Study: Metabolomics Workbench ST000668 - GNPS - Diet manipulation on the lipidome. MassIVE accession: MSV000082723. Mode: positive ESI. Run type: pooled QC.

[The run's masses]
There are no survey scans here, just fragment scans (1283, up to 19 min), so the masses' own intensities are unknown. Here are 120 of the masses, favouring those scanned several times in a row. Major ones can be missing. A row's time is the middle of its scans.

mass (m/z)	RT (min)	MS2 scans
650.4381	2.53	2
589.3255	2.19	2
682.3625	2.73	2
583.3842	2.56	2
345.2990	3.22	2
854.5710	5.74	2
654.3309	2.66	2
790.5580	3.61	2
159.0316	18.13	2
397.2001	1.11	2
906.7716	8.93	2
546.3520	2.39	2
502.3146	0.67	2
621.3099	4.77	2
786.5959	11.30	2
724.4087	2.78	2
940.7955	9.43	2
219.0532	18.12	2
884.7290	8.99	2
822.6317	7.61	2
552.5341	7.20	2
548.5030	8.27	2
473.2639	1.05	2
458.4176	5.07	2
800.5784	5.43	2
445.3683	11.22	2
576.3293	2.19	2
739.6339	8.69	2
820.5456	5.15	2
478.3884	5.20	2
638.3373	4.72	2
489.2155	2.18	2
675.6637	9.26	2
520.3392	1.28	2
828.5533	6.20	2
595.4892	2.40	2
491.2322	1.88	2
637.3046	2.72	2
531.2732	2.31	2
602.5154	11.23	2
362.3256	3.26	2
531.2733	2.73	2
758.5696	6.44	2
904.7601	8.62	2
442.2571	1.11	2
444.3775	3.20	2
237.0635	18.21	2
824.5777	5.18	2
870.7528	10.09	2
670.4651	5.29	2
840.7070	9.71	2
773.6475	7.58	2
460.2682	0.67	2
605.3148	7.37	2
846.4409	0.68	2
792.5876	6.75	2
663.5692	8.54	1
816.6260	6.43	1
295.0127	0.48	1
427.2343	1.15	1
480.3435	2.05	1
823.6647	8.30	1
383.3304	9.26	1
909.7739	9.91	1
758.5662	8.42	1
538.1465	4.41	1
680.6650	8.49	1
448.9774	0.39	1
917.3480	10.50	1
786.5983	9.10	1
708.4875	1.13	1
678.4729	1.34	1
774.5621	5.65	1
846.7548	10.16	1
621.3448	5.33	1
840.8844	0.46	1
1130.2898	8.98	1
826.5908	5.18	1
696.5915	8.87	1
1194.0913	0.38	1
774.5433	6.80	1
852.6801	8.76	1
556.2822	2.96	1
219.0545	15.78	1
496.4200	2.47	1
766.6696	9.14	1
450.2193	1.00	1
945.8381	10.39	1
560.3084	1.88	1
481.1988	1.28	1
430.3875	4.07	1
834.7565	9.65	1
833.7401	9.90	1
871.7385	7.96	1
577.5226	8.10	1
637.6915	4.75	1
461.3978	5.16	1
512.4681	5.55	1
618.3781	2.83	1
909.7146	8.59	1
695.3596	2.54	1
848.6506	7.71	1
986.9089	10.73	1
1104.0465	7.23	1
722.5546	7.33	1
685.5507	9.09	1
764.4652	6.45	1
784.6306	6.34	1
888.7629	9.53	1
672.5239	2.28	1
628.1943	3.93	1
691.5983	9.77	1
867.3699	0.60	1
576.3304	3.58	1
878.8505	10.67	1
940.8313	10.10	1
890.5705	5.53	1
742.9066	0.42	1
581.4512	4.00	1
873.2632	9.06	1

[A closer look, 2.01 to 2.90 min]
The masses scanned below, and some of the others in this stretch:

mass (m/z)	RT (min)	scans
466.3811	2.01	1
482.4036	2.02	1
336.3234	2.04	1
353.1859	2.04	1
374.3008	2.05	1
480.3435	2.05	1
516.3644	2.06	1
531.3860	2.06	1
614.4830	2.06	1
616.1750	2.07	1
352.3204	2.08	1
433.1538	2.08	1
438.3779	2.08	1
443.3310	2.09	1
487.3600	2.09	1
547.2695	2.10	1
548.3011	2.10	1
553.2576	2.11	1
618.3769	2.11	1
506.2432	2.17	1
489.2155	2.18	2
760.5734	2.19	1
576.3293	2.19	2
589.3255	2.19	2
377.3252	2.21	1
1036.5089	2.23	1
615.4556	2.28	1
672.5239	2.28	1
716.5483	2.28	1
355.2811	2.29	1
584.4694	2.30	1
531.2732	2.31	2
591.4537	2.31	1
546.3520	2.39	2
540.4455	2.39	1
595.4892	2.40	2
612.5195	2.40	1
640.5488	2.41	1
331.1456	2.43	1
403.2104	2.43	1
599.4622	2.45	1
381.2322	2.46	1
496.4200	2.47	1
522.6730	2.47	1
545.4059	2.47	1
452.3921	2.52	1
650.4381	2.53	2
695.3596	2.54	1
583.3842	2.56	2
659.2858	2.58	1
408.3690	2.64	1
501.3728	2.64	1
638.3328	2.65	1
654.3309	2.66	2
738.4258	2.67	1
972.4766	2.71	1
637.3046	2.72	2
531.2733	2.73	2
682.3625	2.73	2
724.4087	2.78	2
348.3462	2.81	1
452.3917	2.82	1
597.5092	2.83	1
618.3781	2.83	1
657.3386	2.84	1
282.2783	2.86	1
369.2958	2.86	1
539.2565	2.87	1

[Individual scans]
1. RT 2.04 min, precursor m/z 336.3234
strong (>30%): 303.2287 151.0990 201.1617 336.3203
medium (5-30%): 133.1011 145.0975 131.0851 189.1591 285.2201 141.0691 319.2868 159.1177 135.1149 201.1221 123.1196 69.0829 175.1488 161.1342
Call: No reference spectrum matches. Formula: undetermined. Low-mass fragments fit 133.1011 C10H13+, 131.0851 C10H11+.

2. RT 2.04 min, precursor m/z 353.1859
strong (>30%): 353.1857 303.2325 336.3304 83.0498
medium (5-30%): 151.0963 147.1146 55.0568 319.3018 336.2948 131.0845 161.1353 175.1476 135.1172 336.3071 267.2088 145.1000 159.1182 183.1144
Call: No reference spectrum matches. Formula: undetermined. Low-mass fragments fit 135.1172 C10H15+, 83.0498 C5H7O+.

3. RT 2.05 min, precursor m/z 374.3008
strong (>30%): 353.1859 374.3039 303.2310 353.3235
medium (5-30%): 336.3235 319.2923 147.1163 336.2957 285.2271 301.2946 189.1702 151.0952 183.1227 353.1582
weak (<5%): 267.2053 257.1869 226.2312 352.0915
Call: Tentative composition C22H41NNaO2+. This ion alone may not settle the call. Some main peaks are unassigned, so the spectrum may be mixed.

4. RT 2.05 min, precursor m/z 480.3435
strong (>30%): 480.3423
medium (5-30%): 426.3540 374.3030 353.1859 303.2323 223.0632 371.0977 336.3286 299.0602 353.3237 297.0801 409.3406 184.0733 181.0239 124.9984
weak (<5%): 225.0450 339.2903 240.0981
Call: Ion formula C24H51NO6P+; adduct and structure open. This scan alone may not settle the call.

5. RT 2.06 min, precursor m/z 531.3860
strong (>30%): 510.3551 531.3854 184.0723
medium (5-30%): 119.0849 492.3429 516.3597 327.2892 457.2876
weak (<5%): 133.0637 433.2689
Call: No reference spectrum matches. Candidate ion formulas, none certain: C27H56NaO8+ 0.17. Low-mass fragments fit 119.0849 C9H11+.

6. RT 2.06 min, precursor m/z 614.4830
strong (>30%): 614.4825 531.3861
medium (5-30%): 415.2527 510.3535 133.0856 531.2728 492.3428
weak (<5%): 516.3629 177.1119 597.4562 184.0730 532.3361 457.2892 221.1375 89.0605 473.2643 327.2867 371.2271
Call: Likely formula C31H64O10 ([M+NH4]+, ion C31H68NO10+).

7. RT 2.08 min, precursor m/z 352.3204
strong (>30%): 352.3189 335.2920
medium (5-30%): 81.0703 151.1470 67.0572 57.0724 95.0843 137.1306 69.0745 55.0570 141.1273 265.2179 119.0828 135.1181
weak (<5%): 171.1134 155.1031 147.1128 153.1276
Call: Ion formula C22H42NO2+; adduct and structure open. This scan alone may not settle the call. Estimated probability 0.93.
Peak formulas, by exact mass:
- 81.0703: C6H9+
- 95.0843: C7H11+
- 141.1273: C9H17O+
- 151.1470: C11H19+
- 153.1276: C10H17O+
- 265.2179: C17H29O2+ (loss of C5H13N)
- 335.2920: C22H39O2+ (loss of NH3)
- 352.3189: precursor

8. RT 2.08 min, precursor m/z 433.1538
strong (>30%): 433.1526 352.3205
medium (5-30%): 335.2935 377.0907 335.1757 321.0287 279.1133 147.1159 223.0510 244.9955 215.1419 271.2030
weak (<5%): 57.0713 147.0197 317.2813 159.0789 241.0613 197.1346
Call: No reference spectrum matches. Formula: undetermined. Precursor loses C4H8 to 377.0907, H3PO4 to 335.1757.

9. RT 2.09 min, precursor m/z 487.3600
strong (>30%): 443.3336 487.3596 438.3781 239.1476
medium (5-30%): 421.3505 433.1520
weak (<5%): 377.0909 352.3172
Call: Likely formula C25H52O7 ([M+Na]+, ion C25H52NaO7+). This ion alone may not settle the call. Estimated probability 0.88.
Peak formulas, by exact mass:
- 239.1476: C10H23O6+
- 421.3505: C23H49O6+ (loss of C2H3NaO)
- 487.3596: precursor

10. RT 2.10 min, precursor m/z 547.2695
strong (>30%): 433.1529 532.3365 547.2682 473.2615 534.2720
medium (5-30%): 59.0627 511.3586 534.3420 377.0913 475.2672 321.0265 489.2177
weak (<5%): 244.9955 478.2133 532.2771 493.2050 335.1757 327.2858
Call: Tentative composition C25H45N2O7P2+. This ion alone may not settle the call.

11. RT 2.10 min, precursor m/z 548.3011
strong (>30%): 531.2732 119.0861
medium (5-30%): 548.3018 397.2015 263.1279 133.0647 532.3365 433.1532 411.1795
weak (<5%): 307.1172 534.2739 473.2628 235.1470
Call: Likely formula C33H38O6 ([M+NH4]+, ion C33H42NO6+). Estimated probability 0.90.
Peak formulas, by exact mass:
- 119.0861: C9H11+
- 133.0647: C9H9O+
- 263.1279: C15H19O4+
- 397.2015: C24H29O5+
- 411.1795: C24H27O6+
- 531.2732: C33H39O6+ (loss of NH3)
- 548.3018: precursor

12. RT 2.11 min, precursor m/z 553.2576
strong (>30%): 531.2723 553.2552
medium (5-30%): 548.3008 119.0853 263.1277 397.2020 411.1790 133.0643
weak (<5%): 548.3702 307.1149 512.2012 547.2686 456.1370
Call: Appears at about the same time as scan 11, and the two masses fit one molecule, C33H38O6, as [M+NH4]+ there and [M+Na]+ here. So this ion is probably C33H38NaO6+.

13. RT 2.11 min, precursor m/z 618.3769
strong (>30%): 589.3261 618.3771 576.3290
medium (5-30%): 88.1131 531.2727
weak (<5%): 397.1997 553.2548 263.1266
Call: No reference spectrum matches. Formula: undetermined. Precursor loses C3H6 to 576.3290. Low-mass fragments fit 88.1131 C5H14N+.

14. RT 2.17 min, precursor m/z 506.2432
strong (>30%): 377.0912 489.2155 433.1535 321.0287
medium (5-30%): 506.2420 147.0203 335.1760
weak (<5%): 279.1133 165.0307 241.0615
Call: Likely formula C23H38O7P2 ([M+NH4]+, ion C23H42NO7P2+). Estimated probability 0.81.
Chance of each structure for C23H38O7P2 [M+NH4]+:
- CC(C)(C)c1cc(C(C)(C)C)c(OP2OCC3(CO2)COP(=O)(O)OC3)c(C(C)(C)C)c1 (in silico) (18%)
- other (82%)
Peak formulas, by exact mass:
- 147.0203: C5H8O3P+
- 321.0287: C11H15O7P2+
- 377.0912: C15H23O7P2+
- 433.1535: C19H31O7P2+ (loss of C4H11N)
- 489.2155: C23H39O7P2+ (loss of NH3)
- 506.2420: precursor

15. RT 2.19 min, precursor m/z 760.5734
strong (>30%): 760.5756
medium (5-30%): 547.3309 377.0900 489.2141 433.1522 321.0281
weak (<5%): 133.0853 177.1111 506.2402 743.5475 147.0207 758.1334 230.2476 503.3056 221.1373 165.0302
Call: Tentative composition C38H82NO13+.

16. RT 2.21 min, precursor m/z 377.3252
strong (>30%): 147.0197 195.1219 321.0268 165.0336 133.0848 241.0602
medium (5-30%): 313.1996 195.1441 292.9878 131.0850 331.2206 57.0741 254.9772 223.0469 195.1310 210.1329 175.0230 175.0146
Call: Likely formula C21H44O5 ([M+H]+, ion C21H45O5+).

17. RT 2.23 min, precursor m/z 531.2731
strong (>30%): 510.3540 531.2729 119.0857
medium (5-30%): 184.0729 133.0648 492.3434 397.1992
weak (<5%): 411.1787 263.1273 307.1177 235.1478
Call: Tentative composition C33H39O6+. This ion alone may not settle the call.

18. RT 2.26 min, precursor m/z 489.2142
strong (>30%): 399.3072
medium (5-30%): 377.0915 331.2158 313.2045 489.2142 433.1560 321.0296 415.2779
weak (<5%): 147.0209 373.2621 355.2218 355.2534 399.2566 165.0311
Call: Elutes with scan 14, and the two masses fit one molecule, C23H38O7P2, as [M+NH4]+ there and [M+H]+ here. Going by this scan only: Tentative composition C26H33O9+. May be an in-source fragment. Some main peaks are unassigned, so the spectrum may be mixed.

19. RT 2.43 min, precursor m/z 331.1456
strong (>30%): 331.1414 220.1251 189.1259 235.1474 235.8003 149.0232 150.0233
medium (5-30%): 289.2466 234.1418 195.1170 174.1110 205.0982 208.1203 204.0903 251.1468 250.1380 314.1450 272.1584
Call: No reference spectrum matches. Candidate ion formulas, none certain: C18H20FN2O3+ 0.20.

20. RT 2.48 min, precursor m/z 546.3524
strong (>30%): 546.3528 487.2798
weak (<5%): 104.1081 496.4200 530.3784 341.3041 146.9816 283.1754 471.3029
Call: A weak lead: LPC 18:0, C26H54NO7P, [M+Na]+. Estimated probability 0.68.
Peak formulas, by exact mass:
- 104.1081: C5H14NO+
- 341.3041: C21H41O3+
- 487.2798: C23H45NaO7P+ (loss of C3H9N)
- 546.3528: precursor

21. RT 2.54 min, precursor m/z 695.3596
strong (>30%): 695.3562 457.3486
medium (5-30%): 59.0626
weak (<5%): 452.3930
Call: Tentative composition C35H57N2O8P2+. This ion alone may not settle the call. Estimated probability 0.75.

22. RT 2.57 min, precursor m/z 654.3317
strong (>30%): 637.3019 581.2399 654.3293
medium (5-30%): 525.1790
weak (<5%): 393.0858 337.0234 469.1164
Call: Tentatively CC(C)(C)c1ccc(OP2(=O)OCC3(CO2)COP(=O)(Oc2ccc(C(C)(C)C)cc2C(C)(C)C)OC3)c(C(C)(C)C)c1 (C33H50O8P2, [M+NH4]+). Estimated probability 0.63.
Chance of each structure for C33H50O8P2 [M+NH4]+:
- CC(C)(C)c1ccc(OP2(=O)OCC3(CO2)COP(=O)(Oc2ccc(C(C)(C)C)cc2C(C)(C)C)OC3)c(C(C)(C)C)c1 (63%)
- other (37%)
Peak formulas, by exact mass:
- 393.0858: C15H23O8P2+
- 525.1790: C25H35O8P2+
- 581.2399: C29H43O8P2+ (loss of C4H11N)
- 637.3019: C33H51O8P2+ (loss of NH3)
- 654.3293: precursor

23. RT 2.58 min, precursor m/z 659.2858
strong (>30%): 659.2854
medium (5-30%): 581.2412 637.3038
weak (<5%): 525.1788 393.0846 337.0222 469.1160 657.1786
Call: Tentative composition C33H50NaO8P2+. Estimated probability 0.66.
Chance of each structure for C33H50O8P2 [M+Na]+:
- CC(C)(C)c1ccc(OP2(=O)OCC3(CO2)COP(=O)(Oc2ccc(C(C)(C)C)cc2C(C)(C)C)OC3)c(C(C)(C)C)c1 (48%)
- other (52%)

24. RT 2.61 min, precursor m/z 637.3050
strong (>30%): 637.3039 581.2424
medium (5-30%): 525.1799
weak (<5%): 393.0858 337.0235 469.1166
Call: Elutes with scan 22, and together they fit one molecule, C33H50O8P2, as [M+NH4]+ there and [M+H]+ here. That would make the ion C33H51O8P2+.
Peak formulas, by exact mass:
- 393.0858: C15H23O8P2+
- 469.1166: C21H27O8P2+
- 525.1799: C25H35O8P2+
- 581.2424: C29H43O8P2+ (loss of C4H8)
- 637.3039: precursor

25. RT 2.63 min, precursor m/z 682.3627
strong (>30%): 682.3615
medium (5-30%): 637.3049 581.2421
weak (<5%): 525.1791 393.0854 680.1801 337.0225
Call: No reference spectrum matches. Candidate ion formulas, none certain: C31H56NO15+ 0.35. Precursor loses C2H7N to 637.3049.

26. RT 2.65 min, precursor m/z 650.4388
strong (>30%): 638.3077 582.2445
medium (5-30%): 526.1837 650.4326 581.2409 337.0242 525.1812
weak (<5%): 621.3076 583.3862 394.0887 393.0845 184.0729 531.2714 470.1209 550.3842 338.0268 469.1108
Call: Tentative composition C33H65NO9P+. Some main peaks are unassigned, so the spectrum may be mixed.

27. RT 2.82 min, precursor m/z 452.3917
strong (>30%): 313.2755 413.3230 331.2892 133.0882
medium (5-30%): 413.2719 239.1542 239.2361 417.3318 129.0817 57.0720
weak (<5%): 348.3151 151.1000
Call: Tentative composition C24H54NO6+. This scan alone may not settle the call. Some main peaks are unassigned, so the spectrum may be mixed.

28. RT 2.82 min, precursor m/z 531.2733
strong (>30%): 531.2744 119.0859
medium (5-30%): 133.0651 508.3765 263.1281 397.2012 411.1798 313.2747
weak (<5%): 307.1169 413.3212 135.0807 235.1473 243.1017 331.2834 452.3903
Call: Tentative composition C33H39O6+. This ion alone may not settle the call. Estimated probability 0.54.
Peak formulas, by exact mass:
- 119.0859: C9H11+
- 133.0651: C9H9O+
- 263.1281: C15H19O4+
- 307.1169: C16H19O6+
- 397.2012: C24H29O5+
- 411.1798: C24H27O6+
- 531.2744: precursor

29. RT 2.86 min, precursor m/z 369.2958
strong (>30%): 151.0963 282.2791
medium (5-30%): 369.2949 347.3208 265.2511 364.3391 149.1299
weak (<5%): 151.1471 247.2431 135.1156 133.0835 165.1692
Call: Tentative composition C20H42NaO4+. This ion alone may not settle the call. Estimated probability 0.71.
Peak formulas, by exact mass:
- 151.0963: C6H15O4+
- 369.2949: precursor

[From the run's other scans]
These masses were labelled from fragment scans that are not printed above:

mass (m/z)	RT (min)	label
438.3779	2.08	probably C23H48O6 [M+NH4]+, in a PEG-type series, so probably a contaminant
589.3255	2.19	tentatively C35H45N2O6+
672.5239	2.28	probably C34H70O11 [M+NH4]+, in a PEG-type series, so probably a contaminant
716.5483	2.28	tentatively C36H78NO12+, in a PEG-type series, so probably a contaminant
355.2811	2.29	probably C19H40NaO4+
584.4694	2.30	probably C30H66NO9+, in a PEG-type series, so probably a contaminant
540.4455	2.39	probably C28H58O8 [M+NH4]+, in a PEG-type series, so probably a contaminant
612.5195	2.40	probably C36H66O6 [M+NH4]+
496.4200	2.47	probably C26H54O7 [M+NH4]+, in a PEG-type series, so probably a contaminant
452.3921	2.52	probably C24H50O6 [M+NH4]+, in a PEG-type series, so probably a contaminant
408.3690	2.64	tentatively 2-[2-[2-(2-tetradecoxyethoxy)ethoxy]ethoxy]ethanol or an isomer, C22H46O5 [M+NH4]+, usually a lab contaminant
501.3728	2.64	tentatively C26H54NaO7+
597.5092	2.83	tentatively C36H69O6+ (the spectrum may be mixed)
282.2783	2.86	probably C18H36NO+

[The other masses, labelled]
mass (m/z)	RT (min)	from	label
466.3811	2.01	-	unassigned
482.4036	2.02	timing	probably [M+NH4]+ of the molecule that gives 487.3600 (C25H52O7)
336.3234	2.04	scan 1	unassigned
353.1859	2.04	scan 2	unassigned
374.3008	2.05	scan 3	tentatively C22H41NNaO2+ (the spectrum may be mixed)
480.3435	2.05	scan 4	probably C24H51NO6P+
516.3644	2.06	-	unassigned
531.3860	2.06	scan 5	unassigned
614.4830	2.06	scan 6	probably C31H64O10 [M+NH4]+
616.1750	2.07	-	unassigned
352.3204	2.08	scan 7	probably C22H42NO2+
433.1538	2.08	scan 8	unassigned
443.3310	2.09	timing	probably [M+Na]+ of the molecule that gives 438.3779 (C23H48O6), in a PEG-type series, so probably a contaminant
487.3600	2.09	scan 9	probably C25H52O7 [M+Na]+
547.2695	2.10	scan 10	tentatively C25H45N2O7P2+
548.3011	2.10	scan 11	probably C33H38O6 [M+NH4]+
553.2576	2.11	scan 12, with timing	probably [M+Na]+ of the molecule that gives 548.3011 (C33H38O6)
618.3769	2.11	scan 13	unassigned
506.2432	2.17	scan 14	probably C23H38O7P2 [M+NH4]+
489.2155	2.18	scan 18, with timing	tentatively C26H33O9+ (the spectrum may be mixed), though it may just be [M+H]+ of the molecule that gives 506.2432 (C23H38O7P2)
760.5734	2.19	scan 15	tentatively C38H82NO13+, in a PEG-type series, so probably a contaminant
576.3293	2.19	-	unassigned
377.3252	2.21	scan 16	probably C21H44O5 [M+H]+
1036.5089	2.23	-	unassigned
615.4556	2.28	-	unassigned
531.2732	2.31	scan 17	tentatively C33H39O6+
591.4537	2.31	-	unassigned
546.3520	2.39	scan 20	tentatively LPC 18:0, C26H54NO7P [M+Na]+
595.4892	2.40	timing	probably [M+H]+ of the molecule that gives 612.5195 (C36H66O6)
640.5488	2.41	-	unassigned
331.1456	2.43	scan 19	unassigned
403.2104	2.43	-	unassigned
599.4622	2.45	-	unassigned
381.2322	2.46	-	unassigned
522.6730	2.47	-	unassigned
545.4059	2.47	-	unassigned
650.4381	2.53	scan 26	tentatively C33H65NO9P+ (the spectrum may be mixed)
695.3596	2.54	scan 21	tentatively C35H57N2O8P2+
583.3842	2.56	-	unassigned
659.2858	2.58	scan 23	tentatively C33H50NaO8P2+
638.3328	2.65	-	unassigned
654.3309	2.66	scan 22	tentatively CC(C)(C)c1ccc(OP2(=O)OCC3(CO2)COP(=O)(Oc2ccc(C(C)(C)C)cc2C(C)(C)C)OC3)c(C(C)(C)C)c1, C33H50O8P2 [M+NH4]+, usually a lab contaminant
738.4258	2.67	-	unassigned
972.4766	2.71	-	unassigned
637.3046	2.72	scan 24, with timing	probably [M+H]+ of the molecule that gives 654.3309 (C33H50O8P2), usually a lab contaminant
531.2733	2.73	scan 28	tentatively C33H39O6+
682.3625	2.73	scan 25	unassigned
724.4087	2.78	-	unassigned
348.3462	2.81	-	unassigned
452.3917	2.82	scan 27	tentatively C24H54NO6+ (the spectrum may be mixed), in a PEG-type series, so probably a contaminant
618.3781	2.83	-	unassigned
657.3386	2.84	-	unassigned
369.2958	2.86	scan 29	tentatively C20H42NaO4+
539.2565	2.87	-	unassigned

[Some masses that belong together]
- At 2.08 min, 2 masses probably come from one molecule, C23H48O6, in a PEG-type series, so probably a contaminant: 438.3779 [M+NH4]+ and 443.3310 [M+Na]+.
- At 2.09 min, 2 masses probably come from one molecule, C25H52O7: 487.3600 [M+Na]+ and 482.4036 [M+NH4]+.
- At 2.10 min, 2 masses probably come from one molecule, C33H38O6: 548.3011 [M+NH4]+ and 553.2576 [M+Na]+.
- At 2.40 min, 2 masses probably come from one molecule, C36H66O6: 612.5195 [M+NH4]+ and 595.4892 [M+H]+.
- At 2.66 min, 2 masses probably come from one molecule, tentatively CC(C)(C)c1ccc(OP2(=O)OCC3(CO2)COP(=O)(Oc2ccc(C(C)(C)C)cc2C(C)(C)C)OC3)c(C(C)(C)C)c1 (C33H50O8P2), usually a lab contaminant: 654.3309 [M+NH4]+ and 637.3046 [M+H]+.